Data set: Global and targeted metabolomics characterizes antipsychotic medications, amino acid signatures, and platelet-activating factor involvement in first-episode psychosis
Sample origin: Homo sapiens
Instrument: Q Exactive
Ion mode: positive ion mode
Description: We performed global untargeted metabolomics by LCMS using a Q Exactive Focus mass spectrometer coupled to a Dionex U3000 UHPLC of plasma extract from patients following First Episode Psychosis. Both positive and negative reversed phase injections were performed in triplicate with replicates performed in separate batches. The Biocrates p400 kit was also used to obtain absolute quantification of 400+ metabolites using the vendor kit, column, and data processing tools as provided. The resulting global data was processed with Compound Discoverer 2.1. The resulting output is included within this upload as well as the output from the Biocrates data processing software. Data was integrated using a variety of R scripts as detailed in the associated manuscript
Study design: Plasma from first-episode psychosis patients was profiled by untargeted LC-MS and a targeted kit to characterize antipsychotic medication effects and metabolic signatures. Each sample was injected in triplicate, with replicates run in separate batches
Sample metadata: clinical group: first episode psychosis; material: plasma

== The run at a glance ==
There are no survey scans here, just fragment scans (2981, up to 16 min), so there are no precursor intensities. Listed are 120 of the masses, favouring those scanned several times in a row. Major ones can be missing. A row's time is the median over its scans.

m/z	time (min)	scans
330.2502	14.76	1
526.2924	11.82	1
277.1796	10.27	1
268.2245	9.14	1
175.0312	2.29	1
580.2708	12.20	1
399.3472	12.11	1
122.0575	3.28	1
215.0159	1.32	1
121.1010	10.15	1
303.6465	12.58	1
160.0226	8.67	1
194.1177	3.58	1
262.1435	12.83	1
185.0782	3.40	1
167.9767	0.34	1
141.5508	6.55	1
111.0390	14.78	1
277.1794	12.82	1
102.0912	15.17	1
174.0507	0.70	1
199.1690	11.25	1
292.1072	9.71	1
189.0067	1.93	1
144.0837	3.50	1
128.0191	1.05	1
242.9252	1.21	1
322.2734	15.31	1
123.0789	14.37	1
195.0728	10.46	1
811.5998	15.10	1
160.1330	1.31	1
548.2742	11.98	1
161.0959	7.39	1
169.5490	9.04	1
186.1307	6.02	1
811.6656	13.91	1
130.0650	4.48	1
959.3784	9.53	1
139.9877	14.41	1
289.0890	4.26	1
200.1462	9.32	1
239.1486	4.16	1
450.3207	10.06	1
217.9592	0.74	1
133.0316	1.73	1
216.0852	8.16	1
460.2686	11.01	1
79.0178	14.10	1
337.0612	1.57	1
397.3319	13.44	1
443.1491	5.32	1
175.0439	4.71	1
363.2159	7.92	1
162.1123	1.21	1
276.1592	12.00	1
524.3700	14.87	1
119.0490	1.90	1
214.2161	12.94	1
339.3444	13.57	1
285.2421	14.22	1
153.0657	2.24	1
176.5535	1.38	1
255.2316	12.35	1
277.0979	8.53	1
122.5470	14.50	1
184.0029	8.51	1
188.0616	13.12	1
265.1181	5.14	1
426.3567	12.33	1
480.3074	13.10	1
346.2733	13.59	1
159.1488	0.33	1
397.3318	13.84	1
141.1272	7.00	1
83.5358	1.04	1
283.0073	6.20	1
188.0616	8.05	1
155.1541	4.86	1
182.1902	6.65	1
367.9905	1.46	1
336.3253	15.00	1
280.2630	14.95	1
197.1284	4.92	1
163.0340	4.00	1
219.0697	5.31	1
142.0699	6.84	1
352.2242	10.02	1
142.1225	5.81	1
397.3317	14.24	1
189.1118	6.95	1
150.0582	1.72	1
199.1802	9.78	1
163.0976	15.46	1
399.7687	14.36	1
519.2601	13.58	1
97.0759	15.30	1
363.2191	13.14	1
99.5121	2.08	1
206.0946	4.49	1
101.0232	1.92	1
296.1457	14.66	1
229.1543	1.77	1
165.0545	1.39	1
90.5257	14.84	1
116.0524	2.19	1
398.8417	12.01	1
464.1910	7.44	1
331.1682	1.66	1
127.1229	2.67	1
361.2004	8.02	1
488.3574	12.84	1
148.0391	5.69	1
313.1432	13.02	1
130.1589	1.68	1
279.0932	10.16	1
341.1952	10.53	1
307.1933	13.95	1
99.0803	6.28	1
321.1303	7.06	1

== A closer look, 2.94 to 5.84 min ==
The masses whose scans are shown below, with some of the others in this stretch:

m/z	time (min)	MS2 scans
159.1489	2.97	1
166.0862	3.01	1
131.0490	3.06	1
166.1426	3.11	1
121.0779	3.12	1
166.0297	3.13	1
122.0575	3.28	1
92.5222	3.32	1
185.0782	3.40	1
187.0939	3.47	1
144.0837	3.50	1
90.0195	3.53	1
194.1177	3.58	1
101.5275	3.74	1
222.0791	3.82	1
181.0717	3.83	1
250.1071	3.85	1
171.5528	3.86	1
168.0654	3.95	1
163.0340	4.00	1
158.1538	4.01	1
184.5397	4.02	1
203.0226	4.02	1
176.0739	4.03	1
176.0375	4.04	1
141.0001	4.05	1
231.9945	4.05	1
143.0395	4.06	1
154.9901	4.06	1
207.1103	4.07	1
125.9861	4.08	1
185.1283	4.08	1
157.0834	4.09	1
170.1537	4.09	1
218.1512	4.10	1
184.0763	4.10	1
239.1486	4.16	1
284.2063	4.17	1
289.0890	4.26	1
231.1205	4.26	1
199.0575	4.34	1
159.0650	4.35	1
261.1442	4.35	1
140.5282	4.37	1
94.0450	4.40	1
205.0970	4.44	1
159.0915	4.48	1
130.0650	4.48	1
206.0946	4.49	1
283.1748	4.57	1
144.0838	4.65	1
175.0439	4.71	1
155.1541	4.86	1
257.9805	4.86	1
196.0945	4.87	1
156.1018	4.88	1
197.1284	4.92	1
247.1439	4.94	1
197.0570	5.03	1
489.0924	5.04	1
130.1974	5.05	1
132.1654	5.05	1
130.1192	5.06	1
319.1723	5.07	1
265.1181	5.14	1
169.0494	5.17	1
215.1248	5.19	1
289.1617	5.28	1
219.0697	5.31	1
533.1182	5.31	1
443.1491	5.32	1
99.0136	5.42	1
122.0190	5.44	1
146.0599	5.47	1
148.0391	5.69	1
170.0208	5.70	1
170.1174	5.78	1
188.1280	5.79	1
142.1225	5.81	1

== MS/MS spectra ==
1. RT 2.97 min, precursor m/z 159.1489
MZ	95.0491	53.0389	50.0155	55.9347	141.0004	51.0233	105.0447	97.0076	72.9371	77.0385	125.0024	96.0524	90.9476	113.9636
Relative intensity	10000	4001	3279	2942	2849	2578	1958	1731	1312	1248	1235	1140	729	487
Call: Ion formula probably C8H19N2O+. Much of the strong signal is not assigned to this ion.

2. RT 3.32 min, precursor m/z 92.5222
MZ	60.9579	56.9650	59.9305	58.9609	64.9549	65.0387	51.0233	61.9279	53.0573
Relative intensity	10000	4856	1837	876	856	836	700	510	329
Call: Not annotated.

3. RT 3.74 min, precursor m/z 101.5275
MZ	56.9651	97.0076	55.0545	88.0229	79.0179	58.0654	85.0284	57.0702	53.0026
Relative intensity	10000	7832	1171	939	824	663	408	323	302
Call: No annotation.

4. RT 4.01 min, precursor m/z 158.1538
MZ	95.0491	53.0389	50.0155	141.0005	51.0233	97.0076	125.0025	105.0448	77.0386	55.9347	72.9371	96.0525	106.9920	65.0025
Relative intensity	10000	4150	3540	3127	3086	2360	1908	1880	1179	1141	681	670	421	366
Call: Ion formula probably C9H20NO+. The call may need more than this one scan. Much of the strong signal is not assigned to this ion.

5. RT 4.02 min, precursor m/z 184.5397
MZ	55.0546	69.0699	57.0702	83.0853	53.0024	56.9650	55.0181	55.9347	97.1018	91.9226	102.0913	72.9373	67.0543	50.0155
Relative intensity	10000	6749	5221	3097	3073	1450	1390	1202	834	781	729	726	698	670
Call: Unassigned.

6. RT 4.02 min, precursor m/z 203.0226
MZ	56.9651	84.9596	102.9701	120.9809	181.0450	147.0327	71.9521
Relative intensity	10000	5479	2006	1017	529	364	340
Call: Reads as inorganic or metal-containing ion.

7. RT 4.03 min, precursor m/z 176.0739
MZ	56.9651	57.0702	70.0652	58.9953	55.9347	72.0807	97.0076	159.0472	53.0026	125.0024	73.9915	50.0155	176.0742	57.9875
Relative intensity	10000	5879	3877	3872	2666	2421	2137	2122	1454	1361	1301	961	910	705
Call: Ion formula probably C7H14NO2S+.
Annotated peaks:
  m/z 176.0742 precursor
  m/z 159.0472 C7H11O2S+ (NH3 lost)
  m/z 72.0807 C4H10N+
  m/z 70.0652 C4H8N+
  m/z 58.9953 C2H3S+
  m/z 57.0702 C4H9+
  m/z 53.0026 C3HO+

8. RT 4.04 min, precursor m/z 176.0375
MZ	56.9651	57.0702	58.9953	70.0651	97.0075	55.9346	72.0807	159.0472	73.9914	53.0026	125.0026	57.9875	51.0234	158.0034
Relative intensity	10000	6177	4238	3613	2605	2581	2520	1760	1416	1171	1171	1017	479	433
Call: Ion formula probably C6H10NO3S+. Another ion of the same compound would help confirm this.

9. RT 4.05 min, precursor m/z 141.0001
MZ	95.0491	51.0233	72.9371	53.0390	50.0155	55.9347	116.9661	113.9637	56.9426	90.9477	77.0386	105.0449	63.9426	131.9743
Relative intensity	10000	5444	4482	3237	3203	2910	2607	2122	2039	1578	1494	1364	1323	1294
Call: The ion is C6H5O2S+. Much of the strong signal is not assigned to this ion.

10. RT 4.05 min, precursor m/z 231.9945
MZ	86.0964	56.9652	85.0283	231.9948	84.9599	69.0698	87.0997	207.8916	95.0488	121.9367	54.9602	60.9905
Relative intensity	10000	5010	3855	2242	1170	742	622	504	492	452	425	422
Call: Reads as inorganic or metal-containing ion. A better scan would help confirm this.

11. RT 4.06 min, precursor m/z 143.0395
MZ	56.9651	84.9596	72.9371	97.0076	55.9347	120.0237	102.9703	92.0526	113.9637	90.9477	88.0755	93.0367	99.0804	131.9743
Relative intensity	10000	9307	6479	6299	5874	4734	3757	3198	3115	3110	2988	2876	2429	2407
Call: Unknown.

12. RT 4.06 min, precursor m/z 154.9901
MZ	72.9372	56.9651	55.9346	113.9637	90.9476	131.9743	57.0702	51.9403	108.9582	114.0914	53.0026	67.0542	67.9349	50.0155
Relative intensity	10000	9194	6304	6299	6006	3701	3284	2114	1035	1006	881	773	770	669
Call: Reads as inorganic or metal-containing ion.

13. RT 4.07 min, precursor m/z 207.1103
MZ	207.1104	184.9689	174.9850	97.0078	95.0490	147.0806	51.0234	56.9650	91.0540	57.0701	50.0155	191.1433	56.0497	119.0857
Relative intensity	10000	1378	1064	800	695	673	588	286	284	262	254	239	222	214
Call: The ion is C9H16N2NaO2+. Another ion of the same compound would help confirm this.

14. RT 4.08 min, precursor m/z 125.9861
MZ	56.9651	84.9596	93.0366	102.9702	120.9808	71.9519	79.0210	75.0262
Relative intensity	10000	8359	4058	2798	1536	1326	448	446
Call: Reads as inorganic or metal-containing ion.

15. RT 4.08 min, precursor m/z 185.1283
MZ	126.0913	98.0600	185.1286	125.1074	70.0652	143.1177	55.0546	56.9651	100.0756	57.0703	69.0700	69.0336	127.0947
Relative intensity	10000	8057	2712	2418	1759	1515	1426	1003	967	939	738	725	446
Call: [M+H]+ of C9H16N2O2, probably N-[3-(2-oxopyrrolidin-1-yl)propyl]acetamide, CC(=O)NCCCN1CCCC1=O.
Structure candidates for C9H16N2O2 [M+H]+, most likely first:
  N-[3-(2-oxopyrrolidin-1-yl)propyl]acetamide, CC(=O)NCCCN1CCCC1=O: 0.76
  other: 0.24
Annotated peaks:
  m/z 185.1286 precursor
  m/z 143.1177 C7H15N2O+ (C2H2O lost)
  m/z 126.0913 C7H12NO+ from *CCCN1CCCC1=O
  m/z 125.1074 C7H13N2+ (C2H4O2 lost)
  m/z 100.0756 C5H10NO+ (C4H7NO lost)
  m/z 98.0600 C5H8NO+ (C4H9NO lost)
  m/z 70.0652 C4H8N+ pyrrolinium (proline/pyrrolidine immonium)
  m/z 69.0700 C5H9+
  m/z 69.0336 C4H5O+
  m/z 57.0703 C4H9+
  m/z 55.0546 C4H7+

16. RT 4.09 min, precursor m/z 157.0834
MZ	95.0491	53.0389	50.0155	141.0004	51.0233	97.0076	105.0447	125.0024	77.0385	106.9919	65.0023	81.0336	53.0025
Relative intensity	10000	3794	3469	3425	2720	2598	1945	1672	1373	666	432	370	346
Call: Ion formula probably C6H14NaO3+. The call may need more than this one scan.

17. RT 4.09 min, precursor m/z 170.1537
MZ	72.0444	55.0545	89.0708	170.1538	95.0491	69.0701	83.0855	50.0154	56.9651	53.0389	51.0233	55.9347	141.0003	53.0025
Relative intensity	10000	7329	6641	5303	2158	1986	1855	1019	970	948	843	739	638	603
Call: Likely formula C10H19NO ([M+H]+, ion C10H20NO+).
Annotated peaks:
  m/z 170.1538 precursor
  m/z 83.0855 C6H11+ (C4H9NO lost)
  m/z 72.0444 C3H6NO+ (C7H14 lost)
  m/z 69.0701 C5H9+
  m/z 55.0545 C4H7+
  m/z 53.0389 C4H5+
  m/z 53.0025 C3HO+
  m/z 51.0233 C4H3+
  m/z 50.0154 C4H2+•

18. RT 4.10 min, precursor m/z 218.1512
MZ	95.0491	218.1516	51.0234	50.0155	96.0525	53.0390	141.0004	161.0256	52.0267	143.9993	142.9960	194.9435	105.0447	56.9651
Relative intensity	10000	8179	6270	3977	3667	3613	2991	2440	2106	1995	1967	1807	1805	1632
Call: Likely formula C12H21NO ([M+Na]+, ion C12H21NNaO+). Another ion of the same compound would help confirm this.
Annotated peaks:
  m/z 218.1516 precursor
  m/z 95.0491 C6H7O+
  m/z 53.0390 C4H5+
  m/z 51.0234 C4H3+
  m/z 50.0155 C4H2+•

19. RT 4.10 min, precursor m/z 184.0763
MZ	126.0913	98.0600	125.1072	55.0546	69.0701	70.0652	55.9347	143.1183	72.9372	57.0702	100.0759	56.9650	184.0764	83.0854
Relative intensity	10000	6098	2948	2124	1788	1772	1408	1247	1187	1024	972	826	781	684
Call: No confident match or formula.

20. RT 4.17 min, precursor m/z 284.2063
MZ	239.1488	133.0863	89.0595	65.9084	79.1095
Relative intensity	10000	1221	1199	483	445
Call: Likely formula C12H26O6 ([M+NH4]+, ion C12H30NO6+).
Structure candidates for C12H26O6 [M+NH4]+, most likely first:
  3,6,9,12,15-Pentaoxaheptadecan-1-ol, CCOCCOCCOCCOCCOCCO: 0.29
  other: 0.71
Annotated peaks:
  m/z 239.1488 C10H23O6+ (C2H7N lost)
  m/z 133.0863 C6H13O3+
  m/z 89.0595 C4H9O2+

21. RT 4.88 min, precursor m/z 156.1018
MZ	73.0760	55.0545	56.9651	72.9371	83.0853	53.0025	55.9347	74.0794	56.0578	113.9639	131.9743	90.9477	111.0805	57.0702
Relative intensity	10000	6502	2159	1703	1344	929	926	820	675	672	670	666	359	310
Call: Ion formula probably C8H14NO2+.

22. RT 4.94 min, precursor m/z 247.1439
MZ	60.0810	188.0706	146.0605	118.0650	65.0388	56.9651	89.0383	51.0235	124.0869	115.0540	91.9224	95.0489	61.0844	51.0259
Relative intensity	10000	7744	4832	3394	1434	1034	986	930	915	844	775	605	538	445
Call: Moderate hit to Hypaphorine, c12ccccc1[nH]cc2CC(C(=O)[O-])[N+](C)(C)C; C14H18N2O2 as [M+H]+. The formula is firmer than the structure.
Annotated peaks:
  m/z 188.0706 C11H10NO2+ (C3H9N lost)
  m/z 146.0605 C9H8NO+
  m/z 118.0650 C8H8N+
  m/z 115.0540 C9H7+
  m/z 60.0810 C3H10N+

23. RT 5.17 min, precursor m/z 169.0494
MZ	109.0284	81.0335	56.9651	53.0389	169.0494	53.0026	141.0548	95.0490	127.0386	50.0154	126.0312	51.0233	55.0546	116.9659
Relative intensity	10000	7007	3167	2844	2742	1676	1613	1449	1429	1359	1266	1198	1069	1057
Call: Likely formula C8H8O4 ([M+H]+, ion C8H9O4+). Class: Phenols.
Structure candidates for C8H8O4 [M+H]+, most likely first:
  2,6-Dimethoxyquinone, COC1=CC(=O)C=C(OC)C1=O: 0.43
  5-Hydroxyvanillin, COc1cc(C=O)cc(O)c1O: 0.12
  other: 0.45
Annotated peaks:
  m/z 169.0494 precursor
  m/z 141.0548 C7H9O3+ (CO lost)
  m/z 127.0386 C6H7O3+ (C2H2O lost)
  m/z 126.0312 C6H6O3+•
  m/z 109.0284 C6H5O2+ (C2H4O2 lost)
  m/z 95.0490 C6H7O+ (C2H2O3 lost)
  m/z 81.0335 C5H5O+ (C3H4O3 lost)
  m/z 55.0546 C4H7+
  m/z 53.0389 C4H5+
  m/z 53.0026 C3HO+
  m/z 51.0233 C4H3+
  m/z 50.0154 C4H2+•

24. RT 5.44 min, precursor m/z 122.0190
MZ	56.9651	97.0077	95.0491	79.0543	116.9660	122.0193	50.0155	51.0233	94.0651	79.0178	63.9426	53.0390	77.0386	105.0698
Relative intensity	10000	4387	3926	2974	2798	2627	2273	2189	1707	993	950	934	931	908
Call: Fragments with one fitting formula: 77.0386 C6H5+, 51.0233 C4H3+.

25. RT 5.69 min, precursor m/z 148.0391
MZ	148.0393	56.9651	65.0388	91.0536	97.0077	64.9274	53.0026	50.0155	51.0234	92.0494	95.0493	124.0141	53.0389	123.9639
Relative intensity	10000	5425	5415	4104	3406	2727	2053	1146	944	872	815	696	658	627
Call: The ion is C8H6NO2+.

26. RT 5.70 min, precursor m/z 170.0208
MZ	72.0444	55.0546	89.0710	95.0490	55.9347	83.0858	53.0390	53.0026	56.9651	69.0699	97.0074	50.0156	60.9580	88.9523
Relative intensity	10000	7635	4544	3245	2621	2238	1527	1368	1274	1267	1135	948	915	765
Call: The ion is C8H5NNaO2+. Another ion of the same compound would help confirm this. Much of the strong signal is not assigned to this ion.

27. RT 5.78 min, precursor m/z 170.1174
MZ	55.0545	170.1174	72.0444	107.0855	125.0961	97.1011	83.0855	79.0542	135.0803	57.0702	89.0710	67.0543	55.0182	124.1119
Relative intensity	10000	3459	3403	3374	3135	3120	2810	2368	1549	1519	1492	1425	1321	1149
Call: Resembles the [M+H-H2O]+ spectrum of Azelaic acid (O=C(O)CCCCCCCC(=O)O, m/z 171.1016); the precursor differs by +HN -O. (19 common, 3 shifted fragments) Ion formula C9H16NO2+. Reads as O replaced by NH (such as acid to amide). The scaffold is a hypothesis.
Annotated peaks:
  m/z 170.1174 precursor
  m/z 135.0803 C9H11O+ (H2O + NH3 lost)
  m/z 125.0961 C8H13O+ (CH3NO lost)
  m/z 124.1119 C8H14N+ (CH2O2 lost)
  m/z 107.0855 C8H11+ (CH5NO2 lost)
  m/z 97.1011 C7H13+ (C2H3NO2 lost)
  m/z 83.0855 C6H11+ (C3H5NO2 lost)
  m/z 79.0542 C6H7+ (C3H9NO2 lost)
  m/z 72.0444 C3H6NO+ (C6H10O lost)
  m/z 67.0543 C5H7+
  m/z 55.0545 C4H7+
  m/z 55.0182 C3H3O+

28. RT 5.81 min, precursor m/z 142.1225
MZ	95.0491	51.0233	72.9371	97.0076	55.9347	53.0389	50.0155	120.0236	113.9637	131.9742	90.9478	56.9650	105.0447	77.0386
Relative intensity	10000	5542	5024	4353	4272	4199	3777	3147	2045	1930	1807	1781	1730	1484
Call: Ion formula probably C8H16NO+. Much of the strong signal is not assigned to this ion.

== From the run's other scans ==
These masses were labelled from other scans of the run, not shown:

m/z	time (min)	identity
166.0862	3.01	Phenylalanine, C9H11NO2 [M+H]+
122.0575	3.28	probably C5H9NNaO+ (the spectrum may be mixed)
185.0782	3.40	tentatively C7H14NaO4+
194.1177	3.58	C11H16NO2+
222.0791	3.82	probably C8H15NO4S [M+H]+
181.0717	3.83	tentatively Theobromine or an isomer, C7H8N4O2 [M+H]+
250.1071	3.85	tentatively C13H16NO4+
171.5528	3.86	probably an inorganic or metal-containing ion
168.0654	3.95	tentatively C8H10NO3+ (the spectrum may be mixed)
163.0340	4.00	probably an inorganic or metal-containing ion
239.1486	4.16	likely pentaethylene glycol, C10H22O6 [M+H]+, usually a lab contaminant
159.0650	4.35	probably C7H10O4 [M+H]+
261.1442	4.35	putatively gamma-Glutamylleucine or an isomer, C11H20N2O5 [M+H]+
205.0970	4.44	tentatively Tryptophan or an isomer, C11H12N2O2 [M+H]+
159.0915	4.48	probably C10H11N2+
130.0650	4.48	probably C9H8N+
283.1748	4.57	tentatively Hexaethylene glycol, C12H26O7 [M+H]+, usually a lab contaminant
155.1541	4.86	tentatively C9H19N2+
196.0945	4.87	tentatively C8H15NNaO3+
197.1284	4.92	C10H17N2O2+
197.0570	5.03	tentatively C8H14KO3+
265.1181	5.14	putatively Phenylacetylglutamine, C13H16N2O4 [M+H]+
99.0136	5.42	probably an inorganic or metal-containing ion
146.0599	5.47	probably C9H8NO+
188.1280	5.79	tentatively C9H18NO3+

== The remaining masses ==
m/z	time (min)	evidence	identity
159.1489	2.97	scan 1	tentatively C8H19N2O+ (the spectrum may be mixed)
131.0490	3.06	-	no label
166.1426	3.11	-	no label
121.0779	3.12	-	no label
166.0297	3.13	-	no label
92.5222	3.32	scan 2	no label
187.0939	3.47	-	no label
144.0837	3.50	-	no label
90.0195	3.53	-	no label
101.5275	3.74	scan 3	no label
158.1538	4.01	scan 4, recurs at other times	tentatively C9H20NO+ (the spectrum may be mixed) (perhaps background, or a peak's tail)
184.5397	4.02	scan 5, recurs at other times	no label (perhaps background, or a peak's tail)
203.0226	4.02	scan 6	probably an inorganic or metal-containing ion
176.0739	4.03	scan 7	tentatively C7H14NO2S+
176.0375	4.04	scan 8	tentatively C6H10NO3S+
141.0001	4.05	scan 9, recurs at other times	probably C6H5O2S+ (the spectrum may be mixed) (perhaps background, or a peak's tail)
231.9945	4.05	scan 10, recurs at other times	probably an inorganic or metal-containing ion (perhaps background, or a peak's tail)
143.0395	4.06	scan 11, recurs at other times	no label (perhaps background, or a peak's tail)
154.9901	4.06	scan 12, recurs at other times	probably an inorganic or metal-containing ion (perhaps background, or a peak's tail)
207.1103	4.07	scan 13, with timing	probably [M+Na]+ of the molecule that gives 185.1283 (likely N-[3-(2-oxopyrrolidin-1-yl)propyl]acetamide)
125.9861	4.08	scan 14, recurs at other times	probably an inorganic or metal-containing ion (perhaps background, or a peak's tail)
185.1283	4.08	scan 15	likely N-[3-(2-oxopyrrolidin-1-yl)propyl]acetamide, C9H16N2O2 [M+H]+
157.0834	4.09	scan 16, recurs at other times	tentatively C6H14NaO3+ (perhaps background, or a peak's tail)
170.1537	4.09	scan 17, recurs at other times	probably C10H19NO [M+H]+ (perhaps background, or a peak's tail)
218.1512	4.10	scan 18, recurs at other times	probably C12H21NO [M+Na]+ (perhaps background, or a peak's tail)
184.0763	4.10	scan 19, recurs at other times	no label (perhaps background, or a peak's tail)
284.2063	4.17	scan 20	probably C12H26O6 [M+NH4]+
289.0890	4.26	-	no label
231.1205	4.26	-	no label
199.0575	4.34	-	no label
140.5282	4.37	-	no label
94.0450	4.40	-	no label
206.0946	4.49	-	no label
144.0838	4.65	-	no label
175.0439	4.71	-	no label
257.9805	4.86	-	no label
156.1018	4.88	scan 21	tentatively C8H14NO2+
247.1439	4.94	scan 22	tentatively Hypaphorine or an isomer, C14H18N2O2 [M+H]+
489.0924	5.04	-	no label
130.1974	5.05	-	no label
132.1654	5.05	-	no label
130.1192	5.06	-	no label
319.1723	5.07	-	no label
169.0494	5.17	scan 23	probably C8H8O4 [M+H]+
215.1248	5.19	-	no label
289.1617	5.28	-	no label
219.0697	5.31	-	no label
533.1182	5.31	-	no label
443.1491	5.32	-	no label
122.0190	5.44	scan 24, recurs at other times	no label (perhaps background, or a peak's tail)
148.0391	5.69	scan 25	probably C8H6NO2+
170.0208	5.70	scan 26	probably C8H5NNaO2+ (the spectrum may be mixed)
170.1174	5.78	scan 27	C9H16NO2+
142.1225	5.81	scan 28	tentatively C8H16NO+ (the spectrum may be mixed)

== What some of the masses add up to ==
- At 4.08 min, 2 masses probably come from one molecule, likely N-[3-(2-oxopyrrolidin-1-yl)propyl]acetamide (C9H16N2O2): 185.1283 [M+H]+ and 207.1103 [M+Na]+.